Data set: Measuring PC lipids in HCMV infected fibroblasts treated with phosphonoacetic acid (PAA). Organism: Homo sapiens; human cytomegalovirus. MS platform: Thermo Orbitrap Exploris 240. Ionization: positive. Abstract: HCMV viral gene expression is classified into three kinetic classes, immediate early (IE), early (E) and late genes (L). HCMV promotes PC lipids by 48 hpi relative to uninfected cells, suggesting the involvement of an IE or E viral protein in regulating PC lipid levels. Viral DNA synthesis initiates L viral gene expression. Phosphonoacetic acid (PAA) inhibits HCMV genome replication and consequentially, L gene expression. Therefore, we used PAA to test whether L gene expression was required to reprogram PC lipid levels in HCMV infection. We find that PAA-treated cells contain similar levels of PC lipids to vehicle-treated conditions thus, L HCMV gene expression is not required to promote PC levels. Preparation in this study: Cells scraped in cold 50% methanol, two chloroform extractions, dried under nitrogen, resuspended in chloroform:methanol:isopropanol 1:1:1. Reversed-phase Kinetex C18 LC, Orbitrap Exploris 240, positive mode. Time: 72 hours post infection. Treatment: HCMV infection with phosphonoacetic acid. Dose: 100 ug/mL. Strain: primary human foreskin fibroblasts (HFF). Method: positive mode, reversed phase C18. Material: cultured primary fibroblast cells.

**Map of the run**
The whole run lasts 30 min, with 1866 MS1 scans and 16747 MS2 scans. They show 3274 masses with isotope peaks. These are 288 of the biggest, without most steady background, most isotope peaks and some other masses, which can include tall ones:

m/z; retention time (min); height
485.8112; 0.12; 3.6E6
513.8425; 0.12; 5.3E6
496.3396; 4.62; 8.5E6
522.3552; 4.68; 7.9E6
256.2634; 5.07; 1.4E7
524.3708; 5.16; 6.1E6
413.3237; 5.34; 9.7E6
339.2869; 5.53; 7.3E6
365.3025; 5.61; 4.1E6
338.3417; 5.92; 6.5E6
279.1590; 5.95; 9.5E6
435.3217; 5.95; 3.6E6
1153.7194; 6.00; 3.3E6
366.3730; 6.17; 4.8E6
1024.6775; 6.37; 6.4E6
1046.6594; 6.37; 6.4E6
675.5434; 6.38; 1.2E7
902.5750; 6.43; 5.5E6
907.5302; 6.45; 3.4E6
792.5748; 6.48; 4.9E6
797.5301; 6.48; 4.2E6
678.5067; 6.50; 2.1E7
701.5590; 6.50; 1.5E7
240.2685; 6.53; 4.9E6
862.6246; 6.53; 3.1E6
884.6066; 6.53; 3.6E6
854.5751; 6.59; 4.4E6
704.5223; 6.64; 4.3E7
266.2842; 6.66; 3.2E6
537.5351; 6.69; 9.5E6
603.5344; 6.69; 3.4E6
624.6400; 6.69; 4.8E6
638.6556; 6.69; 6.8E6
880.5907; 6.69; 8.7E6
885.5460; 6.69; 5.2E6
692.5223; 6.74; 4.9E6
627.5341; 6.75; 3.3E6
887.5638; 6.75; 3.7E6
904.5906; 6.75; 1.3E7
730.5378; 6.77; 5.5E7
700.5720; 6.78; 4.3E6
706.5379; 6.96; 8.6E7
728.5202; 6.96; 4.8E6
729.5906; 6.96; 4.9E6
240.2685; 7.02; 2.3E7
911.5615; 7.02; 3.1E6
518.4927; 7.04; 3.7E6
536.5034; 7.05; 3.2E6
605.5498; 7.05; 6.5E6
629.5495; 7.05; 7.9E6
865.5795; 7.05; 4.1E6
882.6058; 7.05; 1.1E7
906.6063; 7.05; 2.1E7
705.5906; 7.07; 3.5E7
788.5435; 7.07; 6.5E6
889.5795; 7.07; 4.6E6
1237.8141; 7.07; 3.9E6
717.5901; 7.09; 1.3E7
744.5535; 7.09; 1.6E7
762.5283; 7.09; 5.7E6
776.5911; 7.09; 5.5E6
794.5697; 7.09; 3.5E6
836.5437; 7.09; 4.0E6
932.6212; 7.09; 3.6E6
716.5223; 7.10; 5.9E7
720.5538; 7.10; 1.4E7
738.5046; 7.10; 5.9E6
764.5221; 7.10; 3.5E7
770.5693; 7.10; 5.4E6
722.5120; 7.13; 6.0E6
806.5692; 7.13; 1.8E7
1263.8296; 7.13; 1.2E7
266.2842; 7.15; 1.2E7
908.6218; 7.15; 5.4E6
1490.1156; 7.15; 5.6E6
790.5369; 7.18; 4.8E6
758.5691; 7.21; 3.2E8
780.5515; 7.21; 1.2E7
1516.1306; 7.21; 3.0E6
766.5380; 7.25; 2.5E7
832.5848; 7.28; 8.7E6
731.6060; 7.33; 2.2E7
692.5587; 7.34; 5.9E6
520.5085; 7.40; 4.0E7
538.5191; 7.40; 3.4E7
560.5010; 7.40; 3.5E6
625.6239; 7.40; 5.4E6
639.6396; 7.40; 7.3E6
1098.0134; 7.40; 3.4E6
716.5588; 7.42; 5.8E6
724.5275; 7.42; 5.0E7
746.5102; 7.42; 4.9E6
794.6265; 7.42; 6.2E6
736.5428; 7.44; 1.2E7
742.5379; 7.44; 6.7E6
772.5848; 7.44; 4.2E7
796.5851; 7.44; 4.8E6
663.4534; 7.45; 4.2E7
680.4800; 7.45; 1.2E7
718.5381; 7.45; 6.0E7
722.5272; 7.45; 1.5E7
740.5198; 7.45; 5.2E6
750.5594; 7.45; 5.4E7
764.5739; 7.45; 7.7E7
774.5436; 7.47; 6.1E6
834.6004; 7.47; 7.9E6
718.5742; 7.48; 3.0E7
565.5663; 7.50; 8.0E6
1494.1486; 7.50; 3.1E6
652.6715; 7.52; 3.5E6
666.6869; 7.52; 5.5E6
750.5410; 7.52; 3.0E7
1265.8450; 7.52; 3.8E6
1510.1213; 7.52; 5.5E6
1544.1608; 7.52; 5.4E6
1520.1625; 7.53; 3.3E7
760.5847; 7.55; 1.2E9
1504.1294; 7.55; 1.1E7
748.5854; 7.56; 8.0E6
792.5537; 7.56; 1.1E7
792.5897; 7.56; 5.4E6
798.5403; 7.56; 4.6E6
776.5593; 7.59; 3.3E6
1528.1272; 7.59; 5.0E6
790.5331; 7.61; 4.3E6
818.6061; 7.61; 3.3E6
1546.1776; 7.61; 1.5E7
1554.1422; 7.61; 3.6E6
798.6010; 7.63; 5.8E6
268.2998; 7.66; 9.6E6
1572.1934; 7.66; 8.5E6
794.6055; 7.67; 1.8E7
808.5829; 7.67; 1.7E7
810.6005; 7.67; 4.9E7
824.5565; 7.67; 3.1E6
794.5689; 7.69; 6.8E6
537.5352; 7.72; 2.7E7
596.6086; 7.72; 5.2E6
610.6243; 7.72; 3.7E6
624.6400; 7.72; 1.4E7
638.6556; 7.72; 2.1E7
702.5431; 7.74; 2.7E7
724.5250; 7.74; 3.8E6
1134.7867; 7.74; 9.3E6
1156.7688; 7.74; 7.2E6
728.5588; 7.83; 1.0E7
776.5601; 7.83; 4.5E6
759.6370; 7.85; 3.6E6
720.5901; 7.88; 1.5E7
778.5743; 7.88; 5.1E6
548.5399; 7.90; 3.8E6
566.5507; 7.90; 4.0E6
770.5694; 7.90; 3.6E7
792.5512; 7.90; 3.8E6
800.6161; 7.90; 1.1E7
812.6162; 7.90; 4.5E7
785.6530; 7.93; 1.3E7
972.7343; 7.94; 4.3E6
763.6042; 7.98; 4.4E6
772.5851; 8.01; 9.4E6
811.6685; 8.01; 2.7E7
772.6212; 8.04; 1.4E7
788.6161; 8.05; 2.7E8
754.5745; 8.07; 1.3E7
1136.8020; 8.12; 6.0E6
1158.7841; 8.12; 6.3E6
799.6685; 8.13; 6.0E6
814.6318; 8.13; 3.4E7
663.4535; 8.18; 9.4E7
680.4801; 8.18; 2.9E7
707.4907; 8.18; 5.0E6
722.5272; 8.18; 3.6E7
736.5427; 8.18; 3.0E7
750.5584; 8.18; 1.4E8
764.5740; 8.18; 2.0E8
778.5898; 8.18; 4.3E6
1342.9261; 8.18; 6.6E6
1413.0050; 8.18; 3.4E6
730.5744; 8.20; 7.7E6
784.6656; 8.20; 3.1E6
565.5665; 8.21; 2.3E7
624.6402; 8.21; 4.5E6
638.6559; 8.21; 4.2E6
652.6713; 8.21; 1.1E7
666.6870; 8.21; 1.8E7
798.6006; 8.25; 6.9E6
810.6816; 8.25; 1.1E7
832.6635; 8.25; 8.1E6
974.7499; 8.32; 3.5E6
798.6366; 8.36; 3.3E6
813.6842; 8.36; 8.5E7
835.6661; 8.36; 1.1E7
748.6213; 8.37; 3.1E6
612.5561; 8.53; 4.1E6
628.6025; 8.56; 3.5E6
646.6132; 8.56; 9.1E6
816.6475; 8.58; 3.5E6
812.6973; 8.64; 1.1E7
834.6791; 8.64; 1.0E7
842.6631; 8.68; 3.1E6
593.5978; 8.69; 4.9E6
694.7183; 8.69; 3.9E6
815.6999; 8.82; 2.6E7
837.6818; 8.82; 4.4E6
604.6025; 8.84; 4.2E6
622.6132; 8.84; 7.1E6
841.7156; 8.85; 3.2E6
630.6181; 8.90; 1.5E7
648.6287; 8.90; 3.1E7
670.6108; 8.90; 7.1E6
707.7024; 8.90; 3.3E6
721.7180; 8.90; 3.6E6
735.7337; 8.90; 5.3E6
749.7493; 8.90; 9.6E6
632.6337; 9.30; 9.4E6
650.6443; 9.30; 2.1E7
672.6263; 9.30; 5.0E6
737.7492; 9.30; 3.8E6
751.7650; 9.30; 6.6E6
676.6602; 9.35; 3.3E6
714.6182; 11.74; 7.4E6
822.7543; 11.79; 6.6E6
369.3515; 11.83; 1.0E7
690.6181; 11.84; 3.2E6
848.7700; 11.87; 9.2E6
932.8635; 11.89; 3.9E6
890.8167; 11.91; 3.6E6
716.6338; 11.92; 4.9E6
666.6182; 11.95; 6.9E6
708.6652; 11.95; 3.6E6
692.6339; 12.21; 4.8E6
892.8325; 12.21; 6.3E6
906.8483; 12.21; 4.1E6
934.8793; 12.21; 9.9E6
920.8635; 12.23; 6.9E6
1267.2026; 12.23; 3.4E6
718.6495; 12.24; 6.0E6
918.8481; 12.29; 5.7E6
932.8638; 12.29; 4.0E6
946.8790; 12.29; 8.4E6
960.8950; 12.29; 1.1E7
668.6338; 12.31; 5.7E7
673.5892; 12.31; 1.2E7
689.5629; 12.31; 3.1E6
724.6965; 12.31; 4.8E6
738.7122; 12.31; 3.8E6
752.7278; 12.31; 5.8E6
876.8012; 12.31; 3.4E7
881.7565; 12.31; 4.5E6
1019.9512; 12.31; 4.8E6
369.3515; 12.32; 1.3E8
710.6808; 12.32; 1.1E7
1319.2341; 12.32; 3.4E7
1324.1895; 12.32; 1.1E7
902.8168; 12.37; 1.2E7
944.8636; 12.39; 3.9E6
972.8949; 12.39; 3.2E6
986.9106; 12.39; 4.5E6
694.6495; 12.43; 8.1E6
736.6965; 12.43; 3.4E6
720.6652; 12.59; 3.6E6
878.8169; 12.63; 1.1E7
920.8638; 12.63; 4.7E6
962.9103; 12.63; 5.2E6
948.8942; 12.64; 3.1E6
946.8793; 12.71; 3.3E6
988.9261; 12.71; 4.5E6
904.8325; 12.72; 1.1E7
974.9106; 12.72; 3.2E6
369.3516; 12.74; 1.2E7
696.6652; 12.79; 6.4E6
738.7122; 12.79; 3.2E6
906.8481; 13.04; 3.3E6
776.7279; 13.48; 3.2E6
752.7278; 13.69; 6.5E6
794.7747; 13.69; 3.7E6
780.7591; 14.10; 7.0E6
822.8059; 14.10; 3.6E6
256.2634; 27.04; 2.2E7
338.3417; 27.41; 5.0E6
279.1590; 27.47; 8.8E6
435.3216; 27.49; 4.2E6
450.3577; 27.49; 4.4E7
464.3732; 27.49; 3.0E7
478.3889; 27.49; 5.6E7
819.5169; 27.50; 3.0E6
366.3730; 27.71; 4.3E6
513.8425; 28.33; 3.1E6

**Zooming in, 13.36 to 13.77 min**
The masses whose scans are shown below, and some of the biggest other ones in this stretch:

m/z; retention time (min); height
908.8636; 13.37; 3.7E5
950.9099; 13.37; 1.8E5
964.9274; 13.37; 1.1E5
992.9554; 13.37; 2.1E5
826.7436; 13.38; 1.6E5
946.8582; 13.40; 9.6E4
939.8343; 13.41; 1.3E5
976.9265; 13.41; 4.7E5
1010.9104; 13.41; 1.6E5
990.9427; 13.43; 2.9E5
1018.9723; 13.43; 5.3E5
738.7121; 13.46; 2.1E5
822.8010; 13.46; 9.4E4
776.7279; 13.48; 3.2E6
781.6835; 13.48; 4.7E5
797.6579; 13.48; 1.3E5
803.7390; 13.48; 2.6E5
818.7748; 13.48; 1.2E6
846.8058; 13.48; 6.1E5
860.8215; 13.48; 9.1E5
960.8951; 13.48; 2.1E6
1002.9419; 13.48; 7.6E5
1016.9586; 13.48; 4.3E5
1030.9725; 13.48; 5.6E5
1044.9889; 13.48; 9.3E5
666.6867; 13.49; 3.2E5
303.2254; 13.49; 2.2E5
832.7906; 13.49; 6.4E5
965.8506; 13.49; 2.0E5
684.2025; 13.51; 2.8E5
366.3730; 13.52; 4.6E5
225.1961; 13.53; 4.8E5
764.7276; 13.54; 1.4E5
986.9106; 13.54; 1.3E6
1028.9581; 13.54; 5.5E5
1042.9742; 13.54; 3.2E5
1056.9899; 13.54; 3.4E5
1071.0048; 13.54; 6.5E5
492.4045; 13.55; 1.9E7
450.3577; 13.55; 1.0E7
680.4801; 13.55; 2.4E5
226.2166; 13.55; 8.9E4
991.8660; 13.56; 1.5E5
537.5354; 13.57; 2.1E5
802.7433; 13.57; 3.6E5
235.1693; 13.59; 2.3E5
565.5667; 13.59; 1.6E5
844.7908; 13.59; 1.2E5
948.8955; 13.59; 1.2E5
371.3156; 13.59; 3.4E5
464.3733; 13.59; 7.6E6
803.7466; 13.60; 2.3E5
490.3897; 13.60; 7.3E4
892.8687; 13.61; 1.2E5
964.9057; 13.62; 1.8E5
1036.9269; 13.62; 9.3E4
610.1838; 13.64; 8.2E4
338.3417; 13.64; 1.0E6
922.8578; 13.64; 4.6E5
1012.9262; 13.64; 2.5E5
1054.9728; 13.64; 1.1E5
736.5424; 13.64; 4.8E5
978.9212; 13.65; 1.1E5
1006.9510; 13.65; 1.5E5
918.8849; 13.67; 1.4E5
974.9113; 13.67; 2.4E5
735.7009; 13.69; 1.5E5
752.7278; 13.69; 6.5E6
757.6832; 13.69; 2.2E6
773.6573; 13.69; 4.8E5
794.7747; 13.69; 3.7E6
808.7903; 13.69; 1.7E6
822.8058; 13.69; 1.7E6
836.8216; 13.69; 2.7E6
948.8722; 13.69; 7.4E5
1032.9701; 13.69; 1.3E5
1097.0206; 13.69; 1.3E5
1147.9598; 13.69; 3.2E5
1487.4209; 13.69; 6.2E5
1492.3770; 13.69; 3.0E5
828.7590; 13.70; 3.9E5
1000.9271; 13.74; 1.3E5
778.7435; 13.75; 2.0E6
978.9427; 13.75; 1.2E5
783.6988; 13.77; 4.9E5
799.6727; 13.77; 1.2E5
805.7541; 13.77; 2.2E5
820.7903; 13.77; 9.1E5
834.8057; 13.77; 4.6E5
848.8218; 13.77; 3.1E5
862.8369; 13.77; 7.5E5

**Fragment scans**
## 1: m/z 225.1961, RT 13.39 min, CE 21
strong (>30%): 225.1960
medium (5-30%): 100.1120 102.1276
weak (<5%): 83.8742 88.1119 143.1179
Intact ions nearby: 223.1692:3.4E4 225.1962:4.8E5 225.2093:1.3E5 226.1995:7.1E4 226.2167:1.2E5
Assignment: Best structure, with high confidence: Dicyclohexylurea, O=C(NC1CCCCC1)NC1CCCCC1 (C13H24N2O, [M+H]+).
Assigned peaks:
- m/z 88.1119 C5H14N+
- m/z 100.1120 C6H14N+
- m/z 102.1276 C6H16N+
- m/z 143.1179 C7H15N2O+ (loss of C6H10)
- m/z 225.1960 C13H25N2O+ (precursor)
Candidates for C13H24N2O [M+H]+, with the chance of each:
- Dicyclohexylurea, O=C(NC1CCCCC1)NC1CCCCC1, p=0.92
- other, p=0.08

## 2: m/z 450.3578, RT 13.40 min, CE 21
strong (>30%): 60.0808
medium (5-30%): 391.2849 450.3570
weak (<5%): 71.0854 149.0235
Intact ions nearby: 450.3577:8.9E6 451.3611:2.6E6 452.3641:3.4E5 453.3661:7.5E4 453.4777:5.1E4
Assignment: The ion is C27H48NO4+.
Assigned peaks:
- m/z 60.0808 C3H10N+
- m/z 149.0235 C8H5O3+
- m/z 391.2849 C24H39O4+ (loss of C3H9N)
- m/z 450.3570 C27H48NO4+ (precursor)

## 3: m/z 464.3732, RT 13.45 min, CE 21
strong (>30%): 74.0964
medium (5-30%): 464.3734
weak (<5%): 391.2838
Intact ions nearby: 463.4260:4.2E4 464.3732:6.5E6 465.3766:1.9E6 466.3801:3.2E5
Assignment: Tentative composition C28H50NO4+.
Assigned peaks:
- m/z 74.0964 C4H12N+
- m/z 464.3734 C28H50NO4+ (precursor)

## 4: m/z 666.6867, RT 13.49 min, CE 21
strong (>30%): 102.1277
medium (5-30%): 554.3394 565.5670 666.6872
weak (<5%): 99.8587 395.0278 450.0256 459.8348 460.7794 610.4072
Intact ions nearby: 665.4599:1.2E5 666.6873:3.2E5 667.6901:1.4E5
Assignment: Formula candidates: C42H88N3O2+, score 0.18.

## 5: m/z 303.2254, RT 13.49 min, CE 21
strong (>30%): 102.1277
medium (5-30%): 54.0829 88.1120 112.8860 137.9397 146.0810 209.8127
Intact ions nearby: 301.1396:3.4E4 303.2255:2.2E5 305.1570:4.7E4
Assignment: Unassigned.

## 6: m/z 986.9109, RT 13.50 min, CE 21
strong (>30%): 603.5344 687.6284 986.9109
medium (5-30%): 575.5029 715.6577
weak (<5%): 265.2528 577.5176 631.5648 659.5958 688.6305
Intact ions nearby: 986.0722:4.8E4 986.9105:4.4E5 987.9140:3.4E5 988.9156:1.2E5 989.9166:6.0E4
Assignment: triacylglycerol; TG 60:3; C63H116O6; [M+NH4]+. Only the total of carbons and double bonds is known.
Assigned peaks:
- m/z 265.2528 C18H33O+
- m/z 575.5029 C37H67O4+
- m/z 577.5176 C37H69O4+
- m/z 603.5344 C39H71O4+
- m/z 631.5648 C41H75O4+
- m/z 659.5958 C43H79O4+
- m/z 687.6284 C45H83O4+
- m/z 715.6577 C47H87O4+
- m/z 986.9109 C63H120NO6+ (precursor)

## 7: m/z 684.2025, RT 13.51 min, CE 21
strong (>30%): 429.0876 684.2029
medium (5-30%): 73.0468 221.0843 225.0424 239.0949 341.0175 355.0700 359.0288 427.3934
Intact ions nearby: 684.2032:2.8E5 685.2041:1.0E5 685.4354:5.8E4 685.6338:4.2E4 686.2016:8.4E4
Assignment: Likely siloxane background ion.

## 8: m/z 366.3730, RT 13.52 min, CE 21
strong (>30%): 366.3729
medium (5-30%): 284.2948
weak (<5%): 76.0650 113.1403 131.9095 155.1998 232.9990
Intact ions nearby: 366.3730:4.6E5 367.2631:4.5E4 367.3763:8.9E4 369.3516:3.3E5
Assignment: Tentative composition C24H48NO+.
Assigned peaks:
- m/z 284.2948 C18H38NO+ (loss of C6H10)
- m/z 366.3729 C24H48NO+ (precursor)
Candidates for C24H47NO [M+H]+, with the chance of each:
- N-cyclohexyloctadecanamide, CCCCCCCCCCCCCCCCCC(=O)NC1CCCCC1, p=0.12
- other, p=0.88

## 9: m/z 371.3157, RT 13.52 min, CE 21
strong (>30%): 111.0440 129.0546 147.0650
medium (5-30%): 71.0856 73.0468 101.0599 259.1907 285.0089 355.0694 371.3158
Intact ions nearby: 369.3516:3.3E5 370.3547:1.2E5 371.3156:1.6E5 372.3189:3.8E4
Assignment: [M+H]+ of C22H42O4. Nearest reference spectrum Di(2-ethylhexyl) adipate, CCCCC(CC)COC(=O)CCCCC(=O)OCC(CC)CCCC; the fit is partial, so an isomer is as likely.
Assigned peaks:
- m/z 71.0856 C5H11+
- m/z 101.0599 C5H9O2+
- m/z 111.0440 C6H7O2+
- m/z 129.0546 C6H9O3+
- m/z 147.0650 C6H11O4+
- m/z 259.1907 C14H27O4+
- m/z 371.3158 C22H43O4+ (precursor)

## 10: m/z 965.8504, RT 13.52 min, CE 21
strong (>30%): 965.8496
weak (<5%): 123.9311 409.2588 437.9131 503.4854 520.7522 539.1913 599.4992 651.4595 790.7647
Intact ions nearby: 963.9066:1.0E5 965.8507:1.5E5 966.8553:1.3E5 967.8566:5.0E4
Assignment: The ion is C61H114NaO6+. This ion alone may not settle the call.

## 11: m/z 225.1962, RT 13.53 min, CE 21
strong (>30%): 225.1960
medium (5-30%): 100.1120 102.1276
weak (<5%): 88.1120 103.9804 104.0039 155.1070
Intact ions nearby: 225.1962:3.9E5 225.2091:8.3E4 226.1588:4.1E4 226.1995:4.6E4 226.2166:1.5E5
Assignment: Best structure, with high confidence: Dicyclohexylurea, O=C(NC1CCCCC1)NC1CCCCC1 (C13H24N2O, [M+H]+).
Assigned peaks:
- m/z 88.1120 C5H14N+
- m/z 100.1120 C6H14N+
- m/z 102.1276 C6H16N+
- m/z 225.1960 C13H25N2O+ (precursor)
Candidates for C13H24N2O [M+H]+, with the chance of each:
- Dicyclohexylurea, O=C(NC1CCCCC1)NC1CCCCC1, p=0.91
- other, p=0.09

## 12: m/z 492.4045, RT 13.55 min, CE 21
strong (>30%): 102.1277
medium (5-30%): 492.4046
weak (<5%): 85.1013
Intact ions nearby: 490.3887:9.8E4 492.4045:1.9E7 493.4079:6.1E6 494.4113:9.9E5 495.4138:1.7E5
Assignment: Tentative composition C30H54NO4+. This scan alone may not settle the call.
Assigned peaks:
- m/z 85.1013 C6H13+
- m/z 492.4046 C30H54NO4+ (precursor)

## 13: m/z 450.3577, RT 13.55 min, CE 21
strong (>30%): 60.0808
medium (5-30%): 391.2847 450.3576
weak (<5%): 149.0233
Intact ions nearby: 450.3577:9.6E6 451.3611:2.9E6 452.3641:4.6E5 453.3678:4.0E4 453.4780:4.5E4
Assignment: The ion is C27H48NO4+.
Assigned peaks:
- m/z 60.0808 C3H10N+
- m/z 149.0233 C8H5O3+
- m/z 391.2847 C24H39O4+ (loss of C3H9N)
- m/z 450.3576 C27H48NO4+ (precursor)

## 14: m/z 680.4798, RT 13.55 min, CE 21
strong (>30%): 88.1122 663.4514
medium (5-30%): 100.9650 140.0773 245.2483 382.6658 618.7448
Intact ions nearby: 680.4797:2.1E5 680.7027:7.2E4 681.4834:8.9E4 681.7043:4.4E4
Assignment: The ion is C42H67NO4P+. This ion alone may not settle the call.

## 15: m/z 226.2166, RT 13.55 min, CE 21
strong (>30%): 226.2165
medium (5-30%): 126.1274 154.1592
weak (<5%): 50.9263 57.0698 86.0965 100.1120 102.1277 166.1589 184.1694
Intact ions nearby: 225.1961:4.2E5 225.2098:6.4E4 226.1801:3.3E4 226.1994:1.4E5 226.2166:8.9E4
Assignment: Tentative composition C14H28NO+. The spectrum may be mixed.
Assigned peaks:
- m/z 57.0698 C4H9+
- m/z 86.0965 C5H12N+
- m/z 100.1120 C6H14N+
- m/z 102.1277 C6H16N+
- m/z 126.1274 C8H16N+
- m/z 154.1592 C10H20N+ (loss of C4H8O)
- m/z 166.1589 C11H20N+ (loss of C3H8O)
- m/z 184.1694 C11H22NO+ (loss of C3H6)
- m/z 226.2165 C14H28NO+ (precursor)

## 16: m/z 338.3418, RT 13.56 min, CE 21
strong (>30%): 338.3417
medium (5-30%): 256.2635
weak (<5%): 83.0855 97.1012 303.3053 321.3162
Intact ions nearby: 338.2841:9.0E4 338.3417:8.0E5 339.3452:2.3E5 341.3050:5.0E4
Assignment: Likely formula C22H43NO ([M+H]+, ion C22H44NO+).
Assigned peaks:
- m/z 83.0855 C6H11+
- m/z 97.1012 C7H13+
- m/z 256.2635 C16H34NO+ (loss of C6H10)
- m/z 303.3053 C22H39+ (loss of H2O + NH3)
- m/z 338.3417 C22H44NO+ (precursor)
Candidates for C22H43NO [M+H]+, with the chance of each:
- N-cyclohexylhexadecanamide, CCCCCCCCCCCCCCCC(=O)NC1CCCCC1, p=0.11
- other, p=0.89

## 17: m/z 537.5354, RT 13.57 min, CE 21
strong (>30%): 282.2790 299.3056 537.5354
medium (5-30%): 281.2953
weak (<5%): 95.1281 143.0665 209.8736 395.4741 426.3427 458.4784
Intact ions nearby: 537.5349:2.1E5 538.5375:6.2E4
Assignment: [M+H]+ of C34H68N2O2; probably N-[2-(hexadecanoylamino)ethyl]hexadecanamide, CCCCCCCCCCCCCCCC(=O)NCCNC(=O)CCCCCCCCCCCCCCC or a near isomer.
Assigned peaks:
- m/z 281.2953 C18H37N2+
- m/z 282.2790 C18H36NO+
- m/z 299.3056 C18H39N2O+
- m/z 537.5354 C34H69N2O2+ (precursor)

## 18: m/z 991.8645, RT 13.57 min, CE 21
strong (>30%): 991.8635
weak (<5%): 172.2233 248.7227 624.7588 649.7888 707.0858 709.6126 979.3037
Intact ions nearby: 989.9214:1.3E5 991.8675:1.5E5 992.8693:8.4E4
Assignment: Appears at about the same time as scan 6, and the two masses fit one molecule, C63H116O6, as [M+NH4]+ there and [M+Na]+ here. The ion is then C63H116NaO6+.

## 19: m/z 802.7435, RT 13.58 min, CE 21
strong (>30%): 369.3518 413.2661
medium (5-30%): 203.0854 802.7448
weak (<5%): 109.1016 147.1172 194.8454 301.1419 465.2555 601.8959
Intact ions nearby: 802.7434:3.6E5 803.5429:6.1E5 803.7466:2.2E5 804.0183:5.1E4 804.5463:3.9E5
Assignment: Tentative composition C55H96NO2+. Some main peaks are unassigned, so the spectrum may be mixed.

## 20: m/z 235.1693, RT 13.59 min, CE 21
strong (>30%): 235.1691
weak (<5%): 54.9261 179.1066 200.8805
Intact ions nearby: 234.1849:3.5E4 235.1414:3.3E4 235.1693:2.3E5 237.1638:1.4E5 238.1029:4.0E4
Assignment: Tentative composition C15H23O2+.

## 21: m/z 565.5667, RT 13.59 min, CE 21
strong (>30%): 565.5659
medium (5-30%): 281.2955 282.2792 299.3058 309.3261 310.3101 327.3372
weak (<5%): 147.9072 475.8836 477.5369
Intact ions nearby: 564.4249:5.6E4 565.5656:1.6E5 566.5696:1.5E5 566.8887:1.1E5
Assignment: Not annotated.

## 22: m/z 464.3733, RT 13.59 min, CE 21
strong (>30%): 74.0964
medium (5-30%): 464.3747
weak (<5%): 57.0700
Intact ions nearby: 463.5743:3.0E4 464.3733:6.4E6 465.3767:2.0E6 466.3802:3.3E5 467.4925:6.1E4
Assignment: Tentative composition C28H50NO4+.
Assigned peaks:
- m/z 74.0964 C4H12N+
- m/z 464.3747 C28H50NO4+ (precursor)

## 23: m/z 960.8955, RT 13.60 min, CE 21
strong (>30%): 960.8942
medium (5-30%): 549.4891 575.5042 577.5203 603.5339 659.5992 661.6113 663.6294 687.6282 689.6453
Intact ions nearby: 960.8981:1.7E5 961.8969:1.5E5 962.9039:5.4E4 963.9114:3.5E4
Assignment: triacylglycerol; TG 58:2; C61H114O6; [M+NH4]+. Sum composition; the individual chains are not resolved.
Assigned peaks:
- m/z 549.4891 C35H65O4+
- m/z 575.5042 C37H67O4+
- m/z 577.5203 C37H69O4+
- m/z 603.5339 C39H71O4+
- m/z 661.6113 C43H81O4+
- m/z 663.6294 C43H83O4+
- m/z 687.6282 C45H83O4+
- m/z 689.6453 C45H85O4+
- m/z 960.8942 C61H118NO6+ (precursor)

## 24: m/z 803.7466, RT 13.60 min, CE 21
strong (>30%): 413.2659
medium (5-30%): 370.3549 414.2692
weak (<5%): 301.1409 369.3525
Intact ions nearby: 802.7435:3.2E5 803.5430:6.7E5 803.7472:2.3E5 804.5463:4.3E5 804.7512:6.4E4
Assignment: Tentative composition C55H96NO2+. The selected precursor is its M+1 isotope peak. The spectrum may be mixed.

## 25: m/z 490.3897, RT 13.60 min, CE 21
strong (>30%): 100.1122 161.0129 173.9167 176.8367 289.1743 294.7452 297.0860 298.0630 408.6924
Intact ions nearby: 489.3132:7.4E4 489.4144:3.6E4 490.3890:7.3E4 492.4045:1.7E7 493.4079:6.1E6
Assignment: The ion is C30H52NO4+. This scan alone may not settle the call. Some main peaks are unassigned, so the spectrum may be mixed.

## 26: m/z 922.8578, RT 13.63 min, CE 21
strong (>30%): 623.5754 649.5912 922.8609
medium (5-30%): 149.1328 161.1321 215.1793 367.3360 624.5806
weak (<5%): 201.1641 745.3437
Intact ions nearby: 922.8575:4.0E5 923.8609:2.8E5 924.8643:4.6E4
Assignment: Not annotated.

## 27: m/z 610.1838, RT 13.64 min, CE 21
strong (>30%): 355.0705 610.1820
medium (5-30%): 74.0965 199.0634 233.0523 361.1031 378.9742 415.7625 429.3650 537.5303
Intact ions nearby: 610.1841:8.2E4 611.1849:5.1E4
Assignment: Likely siloxane background ion. This scan alone may not settle the call.

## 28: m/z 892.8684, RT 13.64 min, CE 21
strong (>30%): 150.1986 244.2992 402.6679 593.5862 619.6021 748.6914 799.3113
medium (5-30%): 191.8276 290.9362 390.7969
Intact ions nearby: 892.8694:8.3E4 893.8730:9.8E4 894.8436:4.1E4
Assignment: Tentative composition C57H114NO5+.

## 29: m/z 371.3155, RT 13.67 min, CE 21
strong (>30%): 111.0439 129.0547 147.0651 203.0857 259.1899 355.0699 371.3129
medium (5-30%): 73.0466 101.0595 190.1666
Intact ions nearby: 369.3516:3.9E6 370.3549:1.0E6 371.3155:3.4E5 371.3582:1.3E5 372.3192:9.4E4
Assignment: [M+H]+ of C22H42O4, probably Di(2-ethylhexyl) adipate, CCCCC(CC)COC(=O)CCCCC(=O)OCC(CC)CCCC. Likely class: Fatty Acyls.
Assigned peaks:
- m/z 101.0595 C5H9O2+
- m/z 111.0439 C6H7O2+
- m/z 129.0547 C6H9O3+
- m/z 147.0651 C6H11O4+
- m/z 259.1899 C14H27O4+
- m/z 371.3129 C22H43O4+ (precursor)
Candidates for C22H42O4 [M+H]+, with the chance of each:
- Di(2-ethylhexyl) adipate, CCCCC(CC)COC(=O)CCCCC(=O)OCC(CC)CCCC, p=0.86
- Dioctyl adipate, CCCCCCCCOC(=O)CCCCC(=O)OCCCCCCCC, p=0.03
- other, p=0.11

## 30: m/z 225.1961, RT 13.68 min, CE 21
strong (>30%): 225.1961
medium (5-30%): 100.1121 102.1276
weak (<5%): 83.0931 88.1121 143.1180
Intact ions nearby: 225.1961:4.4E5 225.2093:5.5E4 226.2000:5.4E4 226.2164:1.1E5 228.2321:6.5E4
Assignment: Best structure, with high confidence: Dicyclohexylurea, O=C(NC1CCCCC1)NC1CCCCC1 (C13H24N2O, [M+H]+).
Assigned peaks:
- m/z 88.1121 C5H14N+
- m/z 100.1121 C6H14N+
- m/z 102.1276 C6H16N+
- m/z 143.1180 C7H15N2O+ (loss of C6H10)
- m/z 225.1961 C13H25N2O+ (precursor)
Candidates for C13H24N2O [M+H]+, with the chance of each:
- Dicyclohexylurea, O=C(NC1CCCCC1)NC1CCCCC1, p=0.92
- other, p=0.08

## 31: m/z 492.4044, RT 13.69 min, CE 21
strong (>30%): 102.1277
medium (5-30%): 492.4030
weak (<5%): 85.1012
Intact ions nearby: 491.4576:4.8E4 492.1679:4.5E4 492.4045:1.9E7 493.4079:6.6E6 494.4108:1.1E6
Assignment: Tentative composition C30H54NO4+. This scan alone may not settle the call.

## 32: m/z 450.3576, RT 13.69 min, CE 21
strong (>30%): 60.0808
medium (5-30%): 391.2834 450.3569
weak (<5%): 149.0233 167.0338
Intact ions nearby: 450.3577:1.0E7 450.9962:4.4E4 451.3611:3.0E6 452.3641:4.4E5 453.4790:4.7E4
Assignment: The ion is C27H48NO4+.
Assigned peaks:
- m/z 60.0808 C3H10N+
- m/z 149.0233 C8H5O3+
- m/z 391.2834 C24H39O4+ (loss of C3H9N)
- m/z 450.3569 C27H48NO4+ (precursor)

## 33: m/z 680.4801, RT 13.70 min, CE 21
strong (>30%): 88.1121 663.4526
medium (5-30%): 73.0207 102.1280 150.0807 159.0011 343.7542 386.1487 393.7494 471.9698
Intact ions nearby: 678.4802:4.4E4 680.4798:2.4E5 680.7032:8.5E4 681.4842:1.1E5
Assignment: The ion is C42H67NO4P+. This ion alone may not settle the call.
Assigned peaks:
- m/z 663.4526 C42H64O4P+ (loss of NH3)

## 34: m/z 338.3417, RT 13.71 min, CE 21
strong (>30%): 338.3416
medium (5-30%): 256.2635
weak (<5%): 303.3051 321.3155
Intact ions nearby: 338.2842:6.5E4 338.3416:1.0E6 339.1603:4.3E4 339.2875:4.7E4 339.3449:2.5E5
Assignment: Likely formula C22H43NO ([M+H]+, ion C22H44NO+).
Assigned peaks:
- m/z 256.2635 C16H34NO+ (loss of C6H10)
- m/z 303.3051 C22H39+ (loss of H2O + NH3)
- m/z 321.3155 C22H41O+ (loss of NH3)
- m/z 338.3416 C22H44NO+ (precursor)
Candidates for C22H43NO [M+H]+, with the chance of each:
- N-cyclohexylhexadecanamide, CCCCCCCCCCCCCCCC(=O)NC1CCCCC1, p=0.11
- other, p=0.89

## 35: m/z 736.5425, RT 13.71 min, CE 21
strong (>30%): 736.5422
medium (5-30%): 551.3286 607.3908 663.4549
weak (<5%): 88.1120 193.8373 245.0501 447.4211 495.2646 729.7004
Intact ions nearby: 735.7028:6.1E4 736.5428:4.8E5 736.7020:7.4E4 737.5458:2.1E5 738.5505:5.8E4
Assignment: Formula candidates: C46H75NO4P+, score 0.42.

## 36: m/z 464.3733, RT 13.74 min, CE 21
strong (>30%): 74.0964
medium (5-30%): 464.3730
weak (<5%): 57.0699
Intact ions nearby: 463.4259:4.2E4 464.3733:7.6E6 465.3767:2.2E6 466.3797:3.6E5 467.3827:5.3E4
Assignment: Tentative composition C28H50NO4+.
Assigned peaks:
- m/z 74.0964 C4H12N+
- m/z 464.3730 C28H50NO4+ (precursor)

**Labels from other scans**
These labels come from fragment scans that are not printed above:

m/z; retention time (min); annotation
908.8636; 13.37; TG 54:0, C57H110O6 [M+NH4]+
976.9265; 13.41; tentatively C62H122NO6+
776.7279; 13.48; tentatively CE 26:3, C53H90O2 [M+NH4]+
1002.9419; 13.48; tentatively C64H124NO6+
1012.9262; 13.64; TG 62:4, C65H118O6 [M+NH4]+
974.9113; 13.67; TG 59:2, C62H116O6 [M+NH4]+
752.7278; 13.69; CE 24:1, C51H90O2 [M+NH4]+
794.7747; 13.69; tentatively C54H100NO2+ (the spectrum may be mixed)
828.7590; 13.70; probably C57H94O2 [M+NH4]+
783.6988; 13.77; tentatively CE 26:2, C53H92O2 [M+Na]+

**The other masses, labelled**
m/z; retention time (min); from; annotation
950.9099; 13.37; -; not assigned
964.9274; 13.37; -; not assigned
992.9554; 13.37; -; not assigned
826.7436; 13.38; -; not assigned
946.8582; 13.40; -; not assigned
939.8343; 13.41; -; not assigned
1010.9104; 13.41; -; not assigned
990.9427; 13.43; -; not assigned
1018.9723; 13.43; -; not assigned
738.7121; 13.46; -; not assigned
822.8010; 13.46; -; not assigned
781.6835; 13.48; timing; probably [M+Na]+ of the molecule that gives 776.7279 (tentatively CE 26:3)
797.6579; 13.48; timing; probably [M+K]+ of the molecule that gives 776.7279 (tentatively CE 26:3)
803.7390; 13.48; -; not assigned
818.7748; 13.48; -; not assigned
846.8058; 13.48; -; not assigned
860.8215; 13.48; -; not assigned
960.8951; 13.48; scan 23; TG 58:2, C61H114O6 [M+NH4]+
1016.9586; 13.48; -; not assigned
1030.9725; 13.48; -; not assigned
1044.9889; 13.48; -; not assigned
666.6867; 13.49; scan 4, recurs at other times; not assigned (perhaps background, or a peak's tail)
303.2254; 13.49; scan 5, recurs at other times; not assigned (perhaps background, or a peak's tail)
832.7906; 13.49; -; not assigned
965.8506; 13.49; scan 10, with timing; probably [M+Na]+ of the molecule that gives 960.8951 (TG 58:2)
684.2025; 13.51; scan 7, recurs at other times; probably a siloxane background ion (perhaps background, or a peak's tail)
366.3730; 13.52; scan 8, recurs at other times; tentatively C24H48NO+ (perhaps background, or a peak's tail)
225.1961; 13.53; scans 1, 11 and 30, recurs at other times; Dicyclohexylurea, C13H24N2O [M+H]+, usually a lab contaminant (perhaps background, or a peak's tail)
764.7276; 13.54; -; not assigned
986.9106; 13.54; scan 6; TG 60:3, C63H116O6 [M+NH4]+
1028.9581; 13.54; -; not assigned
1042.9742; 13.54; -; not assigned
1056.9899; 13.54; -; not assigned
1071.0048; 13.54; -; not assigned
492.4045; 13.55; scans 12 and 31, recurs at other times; tentatively C30H54NO4+ (perhaps background, or a peak's tail)
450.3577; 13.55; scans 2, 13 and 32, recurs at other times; C27H48NO4+ (perhaps background, or a peak's tail)
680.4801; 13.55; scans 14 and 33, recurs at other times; probably C42H67NO4P+ (perhaps background, or a peak's tail)
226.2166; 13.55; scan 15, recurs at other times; tentatively C14H28NO+ (the spectrum may be mixed) (perhaps background, or a peak's tail)
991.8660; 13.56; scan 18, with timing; probably [M+Na]+ of the molecule that gives 986.9106 (TG 60:3)
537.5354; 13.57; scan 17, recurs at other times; likely N-[2-(hexadecanoylamino)ethyl]hexadecanamide or an isomer, C34H68N2O2 [M+H]+, usually a lab contaminant (perhaps background, or a peak's tail)
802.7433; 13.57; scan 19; tentatively C55H96NO2+ (the spectrum may be mixed)
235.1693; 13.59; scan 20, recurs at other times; tentatively C15H23O2+ (perhaps background, or a peak's tail)
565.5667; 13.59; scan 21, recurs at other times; not assigned (perhaps background, or a peak's tail)
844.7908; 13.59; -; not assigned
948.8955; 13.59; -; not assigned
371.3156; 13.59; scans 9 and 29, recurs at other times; likely Di(2-ethylhexyl) adipate, C22H42O4 [M+H]+, usually a lab contaminant (perhaps background, or a peak's tail)
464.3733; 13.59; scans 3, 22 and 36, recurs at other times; tentatively C28H50NO4+ (perhaps background, or a peak's tail)
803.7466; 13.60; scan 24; perhaps an isotope peak of C55H96NO2+
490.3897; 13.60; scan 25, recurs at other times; probably C30H52NO4+ (the spectrum may be mixed) (perhaps background, or a peak's tail)
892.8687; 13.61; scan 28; tentatively C57H114NO5+
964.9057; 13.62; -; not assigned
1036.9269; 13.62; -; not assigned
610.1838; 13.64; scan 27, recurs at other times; probably a siloxane background ion (perhaps background, or a peak's tail)
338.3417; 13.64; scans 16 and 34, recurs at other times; probably C22H43NO [M+H]+ (perhaps background, or a peak's tail)
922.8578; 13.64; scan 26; not assigned
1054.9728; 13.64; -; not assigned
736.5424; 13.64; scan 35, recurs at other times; not assigned (perhaps background, or a peak's tail)
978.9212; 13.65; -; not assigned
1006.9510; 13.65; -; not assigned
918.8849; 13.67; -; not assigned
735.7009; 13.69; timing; probably [M+H]+ of the molecule that gives 752.7278 (CE 24:1)
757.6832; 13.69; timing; probably [M+Na]+ of the molecule that gives 752.7278 (CE 24:1)
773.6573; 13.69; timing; probably [M+K]+ of the molecule that gives 752.7278 (CE 24:1)
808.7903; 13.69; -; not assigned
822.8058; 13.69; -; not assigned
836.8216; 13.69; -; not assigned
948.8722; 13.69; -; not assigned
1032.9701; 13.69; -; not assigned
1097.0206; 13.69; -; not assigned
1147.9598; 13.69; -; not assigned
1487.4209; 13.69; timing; probably [2M+NH4]+ of the molecule that gives 752.7278 (CE 24:1)
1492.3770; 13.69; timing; probably [2M+Na]+ of the molecule that gives 752.7278 (CE 24:1)
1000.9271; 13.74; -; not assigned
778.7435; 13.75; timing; probably [M+NH4]+ of the molecule that gives 783.6988 (tentatively CE 26:2)
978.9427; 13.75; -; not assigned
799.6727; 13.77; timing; probably [M+K]+ of the molecule that gives 783.6988 (tentatively CE 26:2)
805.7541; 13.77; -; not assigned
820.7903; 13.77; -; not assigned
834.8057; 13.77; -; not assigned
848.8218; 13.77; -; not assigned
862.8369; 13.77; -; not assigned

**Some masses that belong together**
- At 13.48 min, 2 masses probably come from one molecule, TG 58:2 (C61H114O6): 960.8951 [M+NH4]+ and 965.8506 [M+Na]+.
- At 13.48 min, 3 masses probably come from one molecule, tentatively CE 26:3 (C53H90O2): 776.7279 [M+NH4]+, 781.6835 [M+Na]+ and 797.6579 [M+K]+.
- At 13.54 min, 2 masses probably come from one molecule, TG 60:3 (C63H116O6): 986.9106 [M+NH4]+ and 991.8660 [M+Na]+.
- At 13.69 min, 6 masses probably come from one molecule, CE 24:1 (C51H90O2): 752.7278 [M+NH4]+, 735.7009 [M+H]+, 757.6832 [M+Na]+, 773.6573 [M+K]+, 1492.3770 [2M+Na]+ and 1487.4209 [2M+NH4]+.
- At 13.77 min, 3 masses probably come from one molecule, tentatively CE 26:2 (C53H92O2): 783.6988 [M+Na]+, 778.7435 [M+NH4]+ and 799.6727 [M+K]+.